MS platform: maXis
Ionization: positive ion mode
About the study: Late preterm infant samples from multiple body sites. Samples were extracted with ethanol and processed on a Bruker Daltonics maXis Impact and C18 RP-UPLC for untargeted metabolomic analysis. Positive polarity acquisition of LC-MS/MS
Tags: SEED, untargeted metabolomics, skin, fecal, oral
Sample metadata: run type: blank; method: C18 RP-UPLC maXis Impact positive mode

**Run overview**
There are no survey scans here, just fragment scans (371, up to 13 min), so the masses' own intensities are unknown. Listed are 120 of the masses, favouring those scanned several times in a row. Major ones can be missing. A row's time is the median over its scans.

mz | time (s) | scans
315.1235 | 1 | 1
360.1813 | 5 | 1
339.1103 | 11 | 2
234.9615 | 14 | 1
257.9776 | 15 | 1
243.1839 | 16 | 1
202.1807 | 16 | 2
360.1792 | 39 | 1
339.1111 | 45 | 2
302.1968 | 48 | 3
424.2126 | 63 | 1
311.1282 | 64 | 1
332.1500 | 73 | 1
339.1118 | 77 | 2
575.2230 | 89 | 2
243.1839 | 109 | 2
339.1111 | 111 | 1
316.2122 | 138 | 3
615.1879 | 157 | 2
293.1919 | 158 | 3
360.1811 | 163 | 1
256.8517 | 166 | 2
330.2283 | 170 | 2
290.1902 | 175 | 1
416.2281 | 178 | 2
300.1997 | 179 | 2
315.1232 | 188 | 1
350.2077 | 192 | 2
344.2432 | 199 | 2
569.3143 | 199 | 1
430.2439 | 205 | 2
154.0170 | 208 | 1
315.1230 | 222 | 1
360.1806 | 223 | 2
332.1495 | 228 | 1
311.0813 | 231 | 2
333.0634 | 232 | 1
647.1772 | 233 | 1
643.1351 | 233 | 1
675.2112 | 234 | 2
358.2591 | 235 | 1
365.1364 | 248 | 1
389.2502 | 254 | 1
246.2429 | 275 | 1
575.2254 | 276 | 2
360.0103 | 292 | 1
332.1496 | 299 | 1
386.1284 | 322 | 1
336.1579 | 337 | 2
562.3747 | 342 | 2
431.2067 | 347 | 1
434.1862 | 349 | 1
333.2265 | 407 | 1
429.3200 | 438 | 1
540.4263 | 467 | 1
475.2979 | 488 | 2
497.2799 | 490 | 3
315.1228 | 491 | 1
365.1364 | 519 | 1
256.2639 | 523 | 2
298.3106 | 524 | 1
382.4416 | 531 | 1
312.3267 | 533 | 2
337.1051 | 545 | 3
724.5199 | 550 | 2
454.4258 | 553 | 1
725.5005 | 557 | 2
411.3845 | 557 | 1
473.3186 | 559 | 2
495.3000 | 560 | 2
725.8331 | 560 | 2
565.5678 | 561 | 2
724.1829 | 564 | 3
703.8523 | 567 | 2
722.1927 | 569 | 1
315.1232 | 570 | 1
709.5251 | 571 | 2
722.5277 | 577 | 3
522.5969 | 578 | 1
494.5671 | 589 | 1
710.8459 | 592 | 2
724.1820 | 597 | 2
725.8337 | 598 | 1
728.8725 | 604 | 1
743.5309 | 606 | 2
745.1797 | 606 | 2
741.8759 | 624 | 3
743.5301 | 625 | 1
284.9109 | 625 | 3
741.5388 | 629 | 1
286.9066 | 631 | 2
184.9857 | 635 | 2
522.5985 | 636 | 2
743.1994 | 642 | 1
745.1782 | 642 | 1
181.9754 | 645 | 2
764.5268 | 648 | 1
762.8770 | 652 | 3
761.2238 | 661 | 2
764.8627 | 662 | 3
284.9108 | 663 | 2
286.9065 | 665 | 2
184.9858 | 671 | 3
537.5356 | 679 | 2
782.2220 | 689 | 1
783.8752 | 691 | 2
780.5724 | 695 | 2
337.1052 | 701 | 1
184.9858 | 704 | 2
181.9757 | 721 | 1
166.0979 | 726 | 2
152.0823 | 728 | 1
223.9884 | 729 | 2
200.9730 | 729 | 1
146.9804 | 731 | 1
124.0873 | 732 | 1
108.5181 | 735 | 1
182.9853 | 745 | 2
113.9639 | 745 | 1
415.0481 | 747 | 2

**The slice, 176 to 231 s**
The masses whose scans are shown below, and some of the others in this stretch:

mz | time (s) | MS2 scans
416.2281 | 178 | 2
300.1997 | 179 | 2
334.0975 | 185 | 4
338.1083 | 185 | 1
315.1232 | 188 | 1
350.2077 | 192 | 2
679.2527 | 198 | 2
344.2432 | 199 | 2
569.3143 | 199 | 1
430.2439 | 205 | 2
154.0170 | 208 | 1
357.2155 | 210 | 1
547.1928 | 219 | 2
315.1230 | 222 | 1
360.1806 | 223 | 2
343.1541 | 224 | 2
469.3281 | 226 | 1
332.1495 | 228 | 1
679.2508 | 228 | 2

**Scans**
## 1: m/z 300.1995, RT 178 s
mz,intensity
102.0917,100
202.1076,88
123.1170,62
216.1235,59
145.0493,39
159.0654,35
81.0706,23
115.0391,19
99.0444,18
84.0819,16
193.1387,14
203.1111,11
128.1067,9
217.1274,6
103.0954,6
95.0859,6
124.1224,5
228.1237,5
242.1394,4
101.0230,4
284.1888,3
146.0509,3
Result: Probably not a sample metabolite as such: magnesium adduct ion, MgC12H31NO4Na+. Confidence 0.56.

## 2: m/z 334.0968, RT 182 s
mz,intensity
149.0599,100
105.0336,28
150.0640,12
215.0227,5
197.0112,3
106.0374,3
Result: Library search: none. No formula scored well.

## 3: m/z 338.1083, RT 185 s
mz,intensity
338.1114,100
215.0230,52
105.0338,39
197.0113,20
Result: Ion formula probably C18H18NaO5+. What was isolated is the M+1 isotope of that ion.

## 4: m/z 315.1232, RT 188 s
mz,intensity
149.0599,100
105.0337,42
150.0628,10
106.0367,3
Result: [M+H]+ of C18H18O5; best candidate, uncertain: Diethylene glycol dibenzoate, O=C(OCCOCCOC(=O)c1ccccc1)c1ccccc1. Confidence 0.56.
Annotated peaks: 105.0337 C7H5O+; 149.0599 C9H9O2+
Possible structures for C18H18O5 [M+H]+ (probability): Diethylene glycol dibenzoate, O=C(OCCOCCOC(=O)c1ccccc1)c1ccccc1, p=56%; not listed, p=44%

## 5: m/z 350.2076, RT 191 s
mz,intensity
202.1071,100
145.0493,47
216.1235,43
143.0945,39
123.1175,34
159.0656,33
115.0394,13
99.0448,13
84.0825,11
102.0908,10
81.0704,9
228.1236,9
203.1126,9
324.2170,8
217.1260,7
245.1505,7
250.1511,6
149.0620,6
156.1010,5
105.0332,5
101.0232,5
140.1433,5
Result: Tentatively Ile-Ala-Phe, CCC(C)C(N)C(=O)NC(C)C(=O)NC(Cc1ccccc1)C(=O)O or a related isomer (C18H27N3O4, [M+H]+). Confidence 0.64. Class: Polypeptides. This scan alone may not settle the call.
Annotated peaks: 81.0704 C6H9+; 84.0825 C5H10N+; 99.0448 C5H7O2+; 101.0232 C4H5O3+; 102.0908 C5H12NO+; 105.0332 C7H5O+; 115.0394 C5H7O3+; 123.1175 C9H15+; 140.1433 C9H18N+; 145.0493 C6H9O4+; 156.1010 C8H14NO2+; 159.0656 C7H11O4+; 202.1071 C9H16NO4+; 216.1235 C10H18NO4+; 228.1236 C11H18NO4+; 245.1505 C11H21N2O4+

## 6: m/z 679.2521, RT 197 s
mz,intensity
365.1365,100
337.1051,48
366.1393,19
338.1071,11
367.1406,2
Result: Ion formula probably C38H40NaO10+. This ion alone may not settle the call. Confidence 0.78.

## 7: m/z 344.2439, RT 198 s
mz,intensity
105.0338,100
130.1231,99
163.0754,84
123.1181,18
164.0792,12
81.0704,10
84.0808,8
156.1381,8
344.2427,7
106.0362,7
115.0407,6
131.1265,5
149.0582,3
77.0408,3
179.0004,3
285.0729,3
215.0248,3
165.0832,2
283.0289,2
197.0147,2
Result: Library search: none. No formula scored well. Fragments with one fitting formula: 123.1181 C9H15+, 84.0808 C5H10N+.

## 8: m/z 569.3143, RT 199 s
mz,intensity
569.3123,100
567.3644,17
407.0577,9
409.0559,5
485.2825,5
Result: Ion formula C24H50NaO13+; adduct and structure open. This ion alone may not settle the call.

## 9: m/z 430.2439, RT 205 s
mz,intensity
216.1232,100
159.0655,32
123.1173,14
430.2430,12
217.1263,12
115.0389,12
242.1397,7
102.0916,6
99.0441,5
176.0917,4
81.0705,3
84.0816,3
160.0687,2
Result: Likely COC(=O)CCC(=O)OCCN1C(C)(C)CC(OC(=O)CCC(=O)OC)CC1(C)C (C21H35NO8, [M+H]+). Confidence 0.78. Class: Carboxylic acids and derivatives.
Annotated peaks: 99.0441 C5H7O2+; 102.0916 C5H12NO+; 115.0389 C5H7O3+ (*C(=O)CCC(=O)OC); 123.1173 C9H15+; 159.0655 C7H11O4+ (*CCOC(=O)CCC(=O)OC); 216.1232 C10H18NO4+; 242.1397 C12H20NO4+; 430.2430 C21H36NO8+ precursor
Possible structures for C21H35NO8 [M+H]+ (probability): COC(=O)CCC(=O)OCCN1C(C)(C)CC(OC(=O)CCC(=O)OC)CC1(C)C, p=78%; not listed, p=22%

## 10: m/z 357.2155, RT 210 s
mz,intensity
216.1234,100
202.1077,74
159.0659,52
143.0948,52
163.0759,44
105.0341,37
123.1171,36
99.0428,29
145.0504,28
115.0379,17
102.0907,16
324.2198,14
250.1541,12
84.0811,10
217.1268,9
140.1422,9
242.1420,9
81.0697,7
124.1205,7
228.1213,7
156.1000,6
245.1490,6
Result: Probably not a sample metabolite as such: magnesium adduct ion, MgC17H34N2O2Cl+. Confidence 0.51.

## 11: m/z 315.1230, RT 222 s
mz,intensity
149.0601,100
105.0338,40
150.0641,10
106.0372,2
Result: [M+H]+ of C18H18O5; best candidate, uncertain: Diethylene glycol dibenzoate, O=C(OCCOCCOC(=O)c1ccccc1)c1ccccc1. Confidence 0.56.
Annotated peaks: 105.0338 C7H5O+; 149.0601 C9H9O2+
Possible structures for C18H18O5 [M+H]+ (probability): Diethylene glycol dibenzoate, O=C(OCCOCCOC(=O)c1ccccc1)c1ccccc1, p=56%; not listed, p=44%

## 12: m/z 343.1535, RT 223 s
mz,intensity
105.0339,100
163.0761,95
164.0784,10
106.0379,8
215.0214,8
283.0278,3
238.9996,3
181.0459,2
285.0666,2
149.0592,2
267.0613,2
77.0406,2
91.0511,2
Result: [M+H]+ of C20H22O5; best candidate, uncertain: Di(propylene glycol) dibenzoate, CC(COCC(C)OC(=O)c1ccccc1)OC(=O)c1ccccc1. Confidence 0.60. Class: Benzene and substituted derivatives.
Annotated peaks: 105.0339 C7H5O+; 163.0761 C10H11O2+
Possible structures for C20H22O5 [M+H]+ (probability): Di(propylene glycol) dibenzoate, CC(COCC(C)OC(=O)c1ccccc1)OC(=O)c1ccccc1, p=60%; 2-(2-benzoyloxypropoxy)propyl benzoate, CC(COC(=O)c1ccccc1)OCC(C)OC(=O)c1ccccc1, p=11%; 3-(3-benzoyloxypropoxy)propyl benzoate, O=C(OCCCOCCCOC(=O)c1ccccc1)c1ccccc1, p=10%; 2-(1-benzoyloxypropan-2-yloxy)propyl benzoate, CC(COC(=O)c1ccccc1)OC(C)COC(=O)c1ccccc1, p=9%; not listed, p=10%

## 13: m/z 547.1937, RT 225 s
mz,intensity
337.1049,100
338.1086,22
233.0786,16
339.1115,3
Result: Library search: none. Formula candidates: C26H31N2O11+ 0.10.

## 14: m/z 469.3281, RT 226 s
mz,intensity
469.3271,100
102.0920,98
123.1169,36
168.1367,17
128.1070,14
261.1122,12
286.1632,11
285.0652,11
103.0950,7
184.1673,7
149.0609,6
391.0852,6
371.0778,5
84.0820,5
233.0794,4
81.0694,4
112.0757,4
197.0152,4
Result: Ion formula probably C25H45N2O6+. Confidence 0.52.
Annotated peaks: 81.0694 C6H9+; 84.0820 C5H10N+; 102.0920 C5H12NO+; 123.1169 C9H15+; 128.1070 C7H14NO+; 149.0609 C9H9O2+; 168.1367 C10H18NO+; 286.1632 C14H24NO5+; 469.3271 C25H45N2O6+ precursor

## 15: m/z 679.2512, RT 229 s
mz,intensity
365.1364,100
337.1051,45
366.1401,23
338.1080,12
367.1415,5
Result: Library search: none. Formula candidates: C40H39O10+ 0.13.

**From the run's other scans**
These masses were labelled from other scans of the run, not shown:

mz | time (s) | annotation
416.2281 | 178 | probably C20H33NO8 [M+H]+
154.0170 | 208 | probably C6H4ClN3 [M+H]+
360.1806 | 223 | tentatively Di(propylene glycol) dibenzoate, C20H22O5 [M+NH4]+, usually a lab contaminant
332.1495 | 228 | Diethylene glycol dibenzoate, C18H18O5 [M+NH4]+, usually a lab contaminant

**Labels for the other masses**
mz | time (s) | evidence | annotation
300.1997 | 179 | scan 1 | probably a magnesium adduct ion
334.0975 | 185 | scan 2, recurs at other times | unknown (perhaps background, or a peak's tail)
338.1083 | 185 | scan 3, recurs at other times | perhaps an isotope peak of C18H18NaO5+ (perhaps background, or a peak's tail)
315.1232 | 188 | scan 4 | tentatively Diethylene glycol dibenzoate, C18H18O5 [M+H]+, usually a lab contaminant
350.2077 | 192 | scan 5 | tentatively Ile-Ala-Phe or an isomer, C18H27N3O4 [M+H]+
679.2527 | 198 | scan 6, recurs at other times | tentatively C38H40NaO10+ (perhaps background, or a peak's tail)
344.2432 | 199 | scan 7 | unknown
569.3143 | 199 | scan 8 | probably C24H50NaO13+
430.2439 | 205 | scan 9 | likely COC(=O)CCC(=O)OCCN1C(C)(C)CC(OC(=O)CCC(=O)OC)CC1(C)C, C21H35NO8 [M+H]+, usually a lab contaminant
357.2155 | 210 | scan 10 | probably a magnesium adduct ion
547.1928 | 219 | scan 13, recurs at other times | unknown (perhaps background, or a peak's tail)
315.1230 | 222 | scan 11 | tentatively Diethylene glycol dibenzoate, C18H18O5 [M+H]+, usually a lab contaminant
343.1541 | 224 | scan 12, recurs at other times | tentatively Di(propylene glycol) dibenzoate, C20H22O5 [M+H]+, usually a lab contaminant (perhaps background, or a peak's tail)
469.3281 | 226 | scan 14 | tentatively C25H45N2O6+
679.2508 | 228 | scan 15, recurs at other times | unknown (perhaps background, or a peak's tail)